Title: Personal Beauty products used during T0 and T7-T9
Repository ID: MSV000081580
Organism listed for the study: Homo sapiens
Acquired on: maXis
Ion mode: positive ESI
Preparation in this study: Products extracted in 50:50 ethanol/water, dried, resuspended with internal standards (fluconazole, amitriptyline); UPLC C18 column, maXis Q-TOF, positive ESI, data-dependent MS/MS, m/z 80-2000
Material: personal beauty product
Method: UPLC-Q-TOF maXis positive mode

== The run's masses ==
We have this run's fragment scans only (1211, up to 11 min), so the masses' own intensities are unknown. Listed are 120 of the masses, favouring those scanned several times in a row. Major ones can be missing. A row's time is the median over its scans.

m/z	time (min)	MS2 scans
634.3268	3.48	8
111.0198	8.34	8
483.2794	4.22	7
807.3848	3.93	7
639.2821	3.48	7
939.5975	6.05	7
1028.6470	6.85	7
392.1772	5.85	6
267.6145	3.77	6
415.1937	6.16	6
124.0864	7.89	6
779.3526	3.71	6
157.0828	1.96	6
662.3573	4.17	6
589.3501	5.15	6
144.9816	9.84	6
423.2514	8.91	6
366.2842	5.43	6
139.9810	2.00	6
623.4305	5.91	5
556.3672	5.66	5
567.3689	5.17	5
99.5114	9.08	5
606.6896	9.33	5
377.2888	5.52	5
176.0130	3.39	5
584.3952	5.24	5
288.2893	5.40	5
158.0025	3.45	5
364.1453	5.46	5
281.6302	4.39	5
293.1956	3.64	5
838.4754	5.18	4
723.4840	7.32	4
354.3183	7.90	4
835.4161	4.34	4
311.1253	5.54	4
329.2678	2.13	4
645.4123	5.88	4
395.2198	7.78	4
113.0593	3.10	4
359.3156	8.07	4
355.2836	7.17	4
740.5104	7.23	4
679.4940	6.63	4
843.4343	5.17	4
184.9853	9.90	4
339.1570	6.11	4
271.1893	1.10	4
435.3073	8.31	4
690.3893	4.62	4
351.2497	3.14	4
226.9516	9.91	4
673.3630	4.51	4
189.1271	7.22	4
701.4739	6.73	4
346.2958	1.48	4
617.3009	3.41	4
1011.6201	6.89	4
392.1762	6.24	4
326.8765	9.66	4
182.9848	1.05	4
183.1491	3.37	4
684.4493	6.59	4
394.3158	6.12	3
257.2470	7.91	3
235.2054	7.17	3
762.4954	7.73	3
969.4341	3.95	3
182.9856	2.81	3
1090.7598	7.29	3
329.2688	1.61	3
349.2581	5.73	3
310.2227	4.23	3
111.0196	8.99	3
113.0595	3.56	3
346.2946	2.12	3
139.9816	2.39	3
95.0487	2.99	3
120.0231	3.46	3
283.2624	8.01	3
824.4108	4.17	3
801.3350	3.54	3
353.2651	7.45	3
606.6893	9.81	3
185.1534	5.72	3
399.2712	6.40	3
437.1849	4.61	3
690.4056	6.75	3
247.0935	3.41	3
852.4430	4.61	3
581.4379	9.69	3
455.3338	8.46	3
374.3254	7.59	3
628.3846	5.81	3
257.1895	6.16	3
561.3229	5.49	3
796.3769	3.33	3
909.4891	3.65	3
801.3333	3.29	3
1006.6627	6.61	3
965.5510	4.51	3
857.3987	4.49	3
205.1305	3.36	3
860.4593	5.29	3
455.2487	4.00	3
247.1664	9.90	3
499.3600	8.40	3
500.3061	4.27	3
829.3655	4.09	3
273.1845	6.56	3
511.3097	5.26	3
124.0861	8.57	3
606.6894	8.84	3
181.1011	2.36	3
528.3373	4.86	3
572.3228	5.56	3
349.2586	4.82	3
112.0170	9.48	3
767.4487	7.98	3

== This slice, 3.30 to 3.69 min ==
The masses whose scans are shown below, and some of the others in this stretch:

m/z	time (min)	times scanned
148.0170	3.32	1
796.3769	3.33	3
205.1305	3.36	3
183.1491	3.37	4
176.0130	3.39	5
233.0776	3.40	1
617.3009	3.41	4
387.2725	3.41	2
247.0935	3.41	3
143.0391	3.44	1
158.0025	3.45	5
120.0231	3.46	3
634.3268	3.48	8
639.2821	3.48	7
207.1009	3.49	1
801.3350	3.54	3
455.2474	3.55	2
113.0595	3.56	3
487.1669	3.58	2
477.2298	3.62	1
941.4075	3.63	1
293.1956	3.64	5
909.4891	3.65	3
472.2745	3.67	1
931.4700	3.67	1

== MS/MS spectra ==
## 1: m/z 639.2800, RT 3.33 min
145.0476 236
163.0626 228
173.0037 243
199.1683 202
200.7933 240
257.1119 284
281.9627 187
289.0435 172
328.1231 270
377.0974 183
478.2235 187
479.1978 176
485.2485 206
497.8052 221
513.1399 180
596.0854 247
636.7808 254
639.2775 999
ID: Ion formula probably C26H48NaO16+. Another ion of the same compound would help confirm this.

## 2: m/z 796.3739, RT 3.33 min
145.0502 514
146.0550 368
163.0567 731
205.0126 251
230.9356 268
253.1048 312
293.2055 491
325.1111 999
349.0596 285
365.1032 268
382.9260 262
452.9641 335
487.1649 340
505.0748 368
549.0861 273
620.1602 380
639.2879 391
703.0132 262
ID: Ion formula probably C39H58NO16+. Much of the strong signal is not assigned to this ion.

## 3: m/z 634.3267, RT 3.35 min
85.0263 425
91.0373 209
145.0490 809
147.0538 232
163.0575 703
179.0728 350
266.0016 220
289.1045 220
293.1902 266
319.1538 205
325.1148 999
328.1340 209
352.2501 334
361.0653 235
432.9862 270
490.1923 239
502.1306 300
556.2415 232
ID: Ion formula probably C26H52NO16+. Another ion of the same compound would help confirm this.

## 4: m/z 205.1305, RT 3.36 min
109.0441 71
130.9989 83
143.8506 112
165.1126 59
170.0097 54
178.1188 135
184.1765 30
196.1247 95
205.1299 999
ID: Ion formula probably C10H18N2NaO+. This scan alone may not settle the call.

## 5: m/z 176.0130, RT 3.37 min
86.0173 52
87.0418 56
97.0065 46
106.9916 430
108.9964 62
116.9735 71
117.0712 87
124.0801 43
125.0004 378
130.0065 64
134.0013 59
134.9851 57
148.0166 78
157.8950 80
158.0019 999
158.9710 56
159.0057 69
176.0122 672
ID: C4H6N3O3S+ fits the precursor's mass; [M+H]+ of C4H5N3O3S. Structure not assigned.
Peak assignments:
- 130.0065 C3H4N3OS+ loss of CH2O2
- 134.9851 C2H3N2O3S+ loss of C2H3N
- 148.0166 C3H6N3O2S+ loss of CO
- 158.0019 C4H4N3O2S+ loss of H2O
- 176.0122 C4H6N3O3S+ precursor

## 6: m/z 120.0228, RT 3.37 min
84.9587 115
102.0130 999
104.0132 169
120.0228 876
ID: Ion formula probably C2H6N3OS+.

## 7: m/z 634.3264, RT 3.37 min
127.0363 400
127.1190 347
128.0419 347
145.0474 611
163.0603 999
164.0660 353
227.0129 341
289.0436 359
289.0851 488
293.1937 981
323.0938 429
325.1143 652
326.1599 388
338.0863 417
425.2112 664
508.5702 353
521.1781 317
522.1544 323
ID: Ion formula probably C26H52NO16+. Another ion of the same compound would help confirm this.

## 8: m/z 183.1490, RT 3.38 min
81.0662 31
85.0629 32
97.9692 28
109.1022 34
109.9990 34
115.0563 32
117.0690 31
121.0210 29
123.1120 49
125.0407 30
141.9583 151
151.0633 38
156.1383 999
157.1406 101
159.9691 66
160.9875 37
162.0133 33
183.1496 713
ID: C10H19N2O+; most likely C10H18N2O as [M+H]+. No structure assigned. This scan alone may not settle the call.
Peak assignments:
- 156.1383 C9H18NO+ loss of HCN
- 183.1496 C10H19N2O+ precursor

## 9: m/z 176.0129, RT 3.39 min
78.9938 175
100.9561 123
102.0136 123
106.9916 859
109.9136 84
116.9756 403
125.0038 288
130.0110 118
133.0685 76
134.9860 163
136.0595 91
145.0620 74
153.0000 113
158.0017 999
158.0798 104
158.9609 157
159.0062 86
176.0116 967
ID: Mass differences fit H2O to 158.0017. Tentative formulas, best first: C4H6N3O3S+, score 0.69. If right, neutral C4H5N3O3S, [M+H]+. Under C4H6N3O3S+: assigned ions: 158.0017 C4H4N3O2S+, 134.9860 C2H3N2O3S+, 116.9756 C2HN2O2S+. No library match.

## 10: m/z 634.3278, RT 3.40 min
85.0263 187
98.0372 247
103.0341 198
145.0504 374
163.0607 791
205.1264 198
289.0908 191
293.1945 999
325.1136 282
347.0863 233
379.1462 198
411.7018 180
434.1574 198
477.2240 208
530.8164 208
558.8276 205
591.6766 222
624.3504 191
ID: Ion formula probably C26H52NO16+.

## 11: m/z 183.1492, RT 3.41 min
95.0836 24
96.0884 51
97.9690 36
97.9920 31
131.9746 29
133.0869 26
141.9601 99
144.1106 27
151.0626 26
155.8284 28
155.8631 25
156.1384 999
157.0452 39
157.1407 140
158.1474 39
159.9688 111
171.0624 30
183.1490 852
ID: C10H19N2O+; most likely C10H18N2O as [M+H]+. No structure assigned.
Peak assignments:
- 156.1384 C9H18NO+ loss of HCN
- 183.1490 C10H19N2O+ precursor

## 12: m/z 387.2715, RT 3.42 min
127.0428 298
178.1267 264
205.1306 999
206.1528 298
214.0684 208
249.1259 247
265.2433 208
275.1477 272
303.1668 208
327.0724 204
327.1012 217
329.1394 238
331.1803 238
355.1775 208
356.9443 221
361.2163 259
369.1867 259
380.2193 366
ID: Elutes with scan 8, and the two masses fit one molecule, C10H18N2O, as [M+H]+ there and [2M+Na]+ here. The ion is then C20H36N4NaO2+.

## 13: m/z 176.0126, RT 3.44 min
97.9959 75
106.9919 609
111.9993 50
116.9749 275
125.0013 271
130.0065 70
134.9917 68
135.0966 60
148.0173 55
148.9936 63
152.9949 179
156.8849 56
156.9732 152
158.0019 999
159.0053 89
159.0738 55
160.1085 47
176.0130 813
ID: Mass differences fit H2O to 158.0019. Tentative formulas, best first: C4H6N3O3S+, score 0.64. If right, neutral C4H5N3O3S, [M+H]+. Under C4H6N3O3S+: assigned product ions: 158.0019 C4H4N3O2S+, 148.0173 C3H6N3O2S+, 130.0065 C3H4N3OS+, 116.9749 C2HN2O2S+. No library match.

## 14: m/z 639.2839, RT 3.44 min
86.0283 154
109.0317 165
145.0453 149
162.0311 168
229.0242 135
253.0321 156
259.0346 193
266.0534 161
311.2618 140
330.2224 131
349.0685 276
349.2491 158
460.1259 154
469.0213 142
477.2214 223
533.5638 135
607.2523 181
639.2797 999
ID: C26H48NaO16+; most likely C26H48O16 as [M+Na]+. No structure assigned. Another ion of the same compound would help confirm this.
Peak assignments:
- 477.2214 C18H37O14+
- 607.2523 C25H44NaO15+ loss of CH4O
- 639.2797 C26H48NaO16+ precursor

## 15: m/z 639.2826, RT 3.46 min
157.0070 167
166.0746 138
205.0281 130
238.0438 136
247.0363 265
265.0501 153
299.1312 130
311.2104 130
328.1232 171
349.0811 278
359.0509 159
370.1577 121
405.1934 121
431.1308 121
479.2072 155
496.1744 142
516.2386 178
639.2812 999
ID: C26H48NaO16+; most likely C26H48O16 as [M+Na]+. No structure assigned. Another ion of the same compound would help confirm this.
Peak assignments:
- 265.0501 C16H9O4+
- 299.1312 C11H23O9+
- 405.1934 C15H33O12+
- 479.2072 C19H36NaO12+
- 639.2812 C26H48NaO16+ precursor

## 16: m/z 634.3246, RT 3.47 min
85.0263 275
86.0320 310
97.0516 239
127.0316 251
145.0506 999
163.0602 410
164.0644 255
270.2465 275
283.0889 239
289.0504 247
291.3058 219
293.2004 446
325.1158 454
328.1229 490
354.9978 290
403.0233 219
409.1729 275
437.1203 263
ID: Elutes with scan 14, and the two masses fit one molecule, C26H48O16, as [M+Na]+ there and [M+NH4]+ here. So this ion is probably C26H52NO16+.
Peak assignments:
- 145.0506 C6H9O4+
- 163.0602 C6H11O5+
- 291.3058 C21H39+
- 328.1229 C11H22NO10+

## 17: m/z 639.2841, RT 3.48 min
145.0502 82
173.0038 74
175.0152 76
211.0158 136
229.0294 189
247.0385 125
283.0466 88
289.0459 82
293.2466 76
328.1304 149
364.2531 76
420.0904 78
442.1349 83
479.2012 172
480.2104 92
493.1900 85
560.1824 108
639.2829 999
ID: C26H48NaO16+; most likely C26H48O16 as [M+Na]+. No structure assigned. Another ion of the same compound would help confirm this.
Peak assignments:
- 145.0502 C6H9O4+
- 283.0466 C12H11O8+
- 493.1900 C19H34NaO13+
- 639.2829 C26H48NaO16+ precursor

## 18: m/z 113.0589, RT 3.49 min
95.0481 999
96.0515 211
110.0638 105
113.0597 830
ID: Ion formula probably C6H9O2+.
Peak assignments:
- 95.0481 C6H7O+ loss of H2O
- 113.0597 C6H9O2+ precursor
Structure candidates for C6H8O2 [M+H]+, most likely first:
- Parasorbic acid, CC1CC=CC(=O)O1 (14%)
- other (86%)

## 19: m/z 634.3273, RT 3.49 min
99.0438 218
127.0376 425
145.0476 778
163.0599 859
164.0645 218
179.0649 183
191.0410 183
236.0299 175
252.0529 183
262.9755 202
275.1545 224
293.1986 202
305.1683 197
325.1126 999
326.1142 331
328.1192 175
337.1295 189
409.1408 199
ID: Elutes with scan 14, and together they fit one molecule, C26H48O16, as [M+Na]+ there and [M+NH4]+ here. The ion is then C26H52NO16+.
Peak assignments:
- 99.0438 C5H7O2+
- 127.0376 C6H7O3+
- 163.0599 C6H11O5+
- 325.1126 C12H21O10+
- 328.1192 C18H18NO5+
- 337.1295 C17H21O7+

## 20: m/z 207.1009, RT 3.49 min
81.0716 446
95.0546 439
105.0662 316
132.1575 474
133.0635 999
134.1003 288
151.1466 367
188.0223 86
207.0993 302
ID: Ion formula probably C12H15O3+. This scan alone may not settle the call. Much of the strong signal is not assigned to this ion.

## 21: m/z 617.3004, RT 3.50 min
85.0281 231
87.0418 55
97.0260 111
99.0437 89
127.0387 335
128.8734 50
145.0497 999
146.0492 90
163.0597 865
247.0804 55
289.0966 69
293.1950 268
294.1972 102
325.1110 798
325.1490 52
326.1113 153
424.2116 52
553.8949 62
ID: Appears at about the same time as scan 14, and the two masses fit one molecule, C26H48O16, as [M+Na]+ there and [M+H]+ here. The ion is then C26H49O16+.
Peak assignments:
- 85.0281 C4H5O2+
- 99.0437 C5H7O2+
- 127.0387 C6H7O3+
- 145.0497 C6H9O4+
- 163.0597 C6H11O5+
- 247.0804 C10H15O7+
- 293.1950 C14H29O6+
- 325.1110 C12H21O10+
- 325.1490 C13H25O9+

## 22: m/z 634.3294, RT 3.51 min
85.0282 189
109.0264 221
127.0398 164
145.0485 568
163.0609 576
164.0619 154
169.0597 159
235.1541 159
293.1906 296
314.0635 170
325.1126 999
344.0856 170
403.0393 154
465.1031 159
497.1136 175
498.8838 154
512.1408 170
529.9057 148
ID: Elutes with scan 14, and the two masses fit one molecule, C26H48O16, as [M+Na]+ there and [M+NH4]+ here. So this ion is probably C26H52NO16+.
Peak assignments:
- 85.0282 C4H5O2+
- 127.0398 C6H7O3+
- 145.0485 C6H9O4+
- 163.0609 C6H11O5+
- 235.1541 C11H23O5+
- 293.1906 C21H25O+
- 325.1126 C12H21O10+
Structure candidates for C26H48O16 [M+NH4]+, most likely first:
- CCCCCCCCOC1OC(COC2OC(CO)C(O)C(O)C2O)C(O)C(OC2OC(CO)C(O)C(O)C2O)C1O (19%)
- CCCCCCCCOC1OC(COC2OC(COC3OC(CO)C(O)C(O)C3O)C(O)C(O)C2O)C(O)C(O)C1O (11%)
- CCCCCCCCOC1OC(CO)C(OC2OC(CO)C(OC3OC(CO)C(O)C(O)C3O)C(O)C2O)C(O)C1O (5%)
- CCCCCCCCOC1OC(COC2OC(CO)C(O)C(O)C2O)C(OC2OC(CO)C(O)C(O)C2O)C(O)C1O (4%)
- CCCCCCCCOC1OC(CO)C(O)C(OC2OC(CO)C(O)C(OC3OC(CO)C(O)C(O)C3O)C2O)C1O (4%)
- other (57%)

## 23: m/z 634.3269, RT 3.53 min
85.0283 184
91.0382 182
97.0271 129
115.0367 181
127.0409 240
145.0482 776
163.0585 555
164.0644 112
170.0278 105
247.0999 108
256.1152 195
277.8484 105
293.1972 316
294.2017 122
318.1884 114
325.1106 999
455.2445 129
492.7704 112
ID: Comes out with scan 14, and the two masses fit one molecule, C26H48O16, as [M+Na]+ there and [M+NH4]+ here. So this ion is probably C26H52NO16+.
Peak assignments:
- 85.0283 C4H5O2+
- 91.0382 C3H7O3+
- 97.0271 C5H5O2+
- 145.0482 C6H9O4+
- 163.0585 C6H11O5+
- 293.1972 C14H29O6+
- 318.1884 C15H28NO6+
- 325.1106 C12H21O10+
- 455.2445 C20H39O11+

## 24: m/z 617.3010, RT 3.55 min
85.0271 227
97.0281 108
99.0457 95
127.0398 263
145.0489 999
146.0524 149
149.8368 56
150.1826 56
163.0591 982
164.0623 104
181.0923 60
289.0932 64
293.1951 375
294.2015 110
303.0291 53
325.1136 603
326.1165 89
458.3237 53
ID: Elutes with scan 14, and together they fit one molecule, C26H48O16, as [M+Na]+ there and [M+H]+ here. The ion is then C26H49O16+.
Peak assignments:
- 85.0271 C4H5O2+
- 97.0281 C5H5O2+
- 127.0398 C6H7O3+
- 145.0489 C6H9O4+
- 163.0591 C6H11O5+
- 289.0932 C12H17O8+
- 293.1951 C14H29O6+
- 325.1136 C12H21O10+

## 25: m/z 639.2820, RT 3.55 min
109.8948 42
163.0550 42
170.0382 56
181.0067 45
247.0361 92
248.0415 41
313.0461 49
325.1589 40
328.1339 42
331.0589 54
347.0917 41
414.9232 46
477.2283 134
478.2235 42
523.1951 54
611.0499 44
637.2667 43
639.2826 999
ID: C26H48NaO16+; most likely C26H48O16 as [M+Na]+. No structure assigned. Another ion of the same compound would help confirm this.
Peak assignments:
- 163.0550 C13H7+
- 477.2283 C20H38NaO11+
- 523.1951 C20H36NaO14+
- 639.2826 C26H48NaO16+ precursor

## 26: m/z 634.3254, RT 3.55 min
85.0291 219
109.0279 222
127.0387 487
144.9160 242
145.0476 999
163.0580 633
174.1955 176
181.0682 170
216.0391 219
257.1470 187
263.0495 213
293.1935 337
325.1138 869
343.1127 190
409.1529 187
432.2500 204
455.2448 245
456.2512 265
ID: Appears at about the same time as scan 14, and the two masses fit one molecule, C26H48O16, as [M+Na]+ there and [M+NH4]+ here. The ion is then C26H52NO16+.

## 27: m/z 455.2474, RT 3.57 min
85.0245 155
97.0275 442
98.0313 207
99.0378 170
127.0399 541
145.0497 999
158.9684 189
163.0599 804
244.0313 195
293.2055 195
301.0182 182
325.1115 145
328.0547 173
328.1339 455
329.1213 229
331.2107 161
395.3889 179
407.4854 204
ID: Ion formula probably C20H39O11+.
Peak assignments:
- 97.0275 C5H5O2+
- 127.0399 C6H7O3+
- 145.0497 C6H9O4+
- 163.0599 C6H11O5+
- 325.1115 C12H21O10+
- 331.2107 C17H31O6+

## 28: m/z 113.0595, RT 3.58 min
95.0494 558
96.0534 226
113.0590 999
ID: C6H9O2+; most likely C6H8O2 as [M+H]+. No structure assigned.
Peak assignments:
- 95.0494 C6H7O+ loss of H2O
- 113.0590 C6H9O2+ precursor
Structure candidates for C6H8O2 [M+H]+, most likely first:
- 2-Hydroxy-3-methyl-2-cyclopenten-1-one, CC1=C(O)C(=O)CC1 (16%)
- 1,2-Cyclohexanedione, O=C1CCCCC1=O (11%)
- Parasorbic acid, CC1CC=CC(=O)O1 (6%)
- 3-hydroxycyclohex-2-enone, O=C1C=C(O)CCC1 (4%)
- other (63%)

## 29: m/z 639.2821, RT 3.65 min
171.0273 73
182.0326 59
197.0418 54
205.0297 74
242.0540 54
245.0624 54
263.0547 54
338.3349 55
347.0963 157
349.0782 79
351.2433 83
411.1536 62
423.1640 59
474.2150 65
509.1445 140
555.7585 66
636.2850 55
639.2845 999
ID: Ion formula probably C26H48NaO16+. Another ion of the same compound would help confirm this.
Peak assignments:
- 197.0418 C7H10NaO5+
- 245.0624 C8H14NaO7+
- 349.0782 C13H17O11+
- 509.1445 C18H30NaO15+
- 639.2845 C26H48NaO16+ precursor

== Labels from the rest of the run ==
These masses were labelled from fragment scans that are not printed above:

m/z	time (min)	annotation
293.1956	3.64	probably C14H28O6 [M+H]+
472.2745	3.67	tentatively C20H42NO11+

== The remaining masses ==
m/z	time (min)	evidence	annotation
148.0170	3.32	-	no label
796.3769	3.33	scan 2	tentatively C39H58NO16+ (the spectrum may be mixed)
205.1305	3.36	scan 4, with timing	probably [M+Na]+ of the molecule that gives 183.1491 (C10H18N2O)
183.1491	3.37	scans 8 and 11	probably C10H18N2O [M+H]+
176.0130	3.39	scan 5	probably C4H5N3O3S [M+H]+
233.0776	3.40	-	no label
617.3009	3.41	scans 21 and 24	probably C26H48O16 [M+H]+
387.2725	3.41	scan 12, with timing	probably [2M+Na]+ of the molecule that gives 183.1491 (C10H18N2O)
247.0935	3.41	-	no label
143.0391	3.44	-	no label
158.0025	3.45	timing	probably [M+H-H2O]+ of the molecule that gives 176.0130 (C4H5N3O3S)
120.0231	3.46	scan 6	tentatively C2H6N3OS+
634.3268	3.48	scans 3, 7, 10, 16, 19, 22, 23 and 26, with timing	probably [M+NH4]+ of the molecule that gives 617.3009 (C26H48O16)
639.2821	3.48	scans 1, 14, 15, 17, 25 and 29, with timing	probably [M+Na]+ of the molecule that gives 617.3009 (C26H48O16)
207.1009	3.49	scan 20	tentatively C12H15O3+ (the spectrum may be mixed)
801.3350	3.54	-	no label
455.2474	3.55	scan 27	tentatively C20H39O11+
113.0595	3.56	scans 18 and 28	probably C6H8O2 [M+H]+
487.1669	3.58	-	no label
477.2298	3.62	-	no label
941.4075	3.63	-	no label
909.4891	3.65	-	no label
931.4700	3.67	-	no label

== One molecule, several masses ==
- At 3.37 min, 3 masses probably come from one molecule, C10H18N2O: 183.1491 [M+H]+, 205.1305 [M+Na]+ and 387.2725 [2M+Na]+.
- At 3.39 min, 2 masses probably come from one molecule, C4H5N3O3S: 176.0130 [M+H]+ and 158.0025 [M+H-H2O]+.
- At 3.41 min, 3 masses probably come from one molecule, C26H48O16: 617.3009 [M+H]+, 639.2821 [M+Na]+ and 634.3268 [M+NH4]+.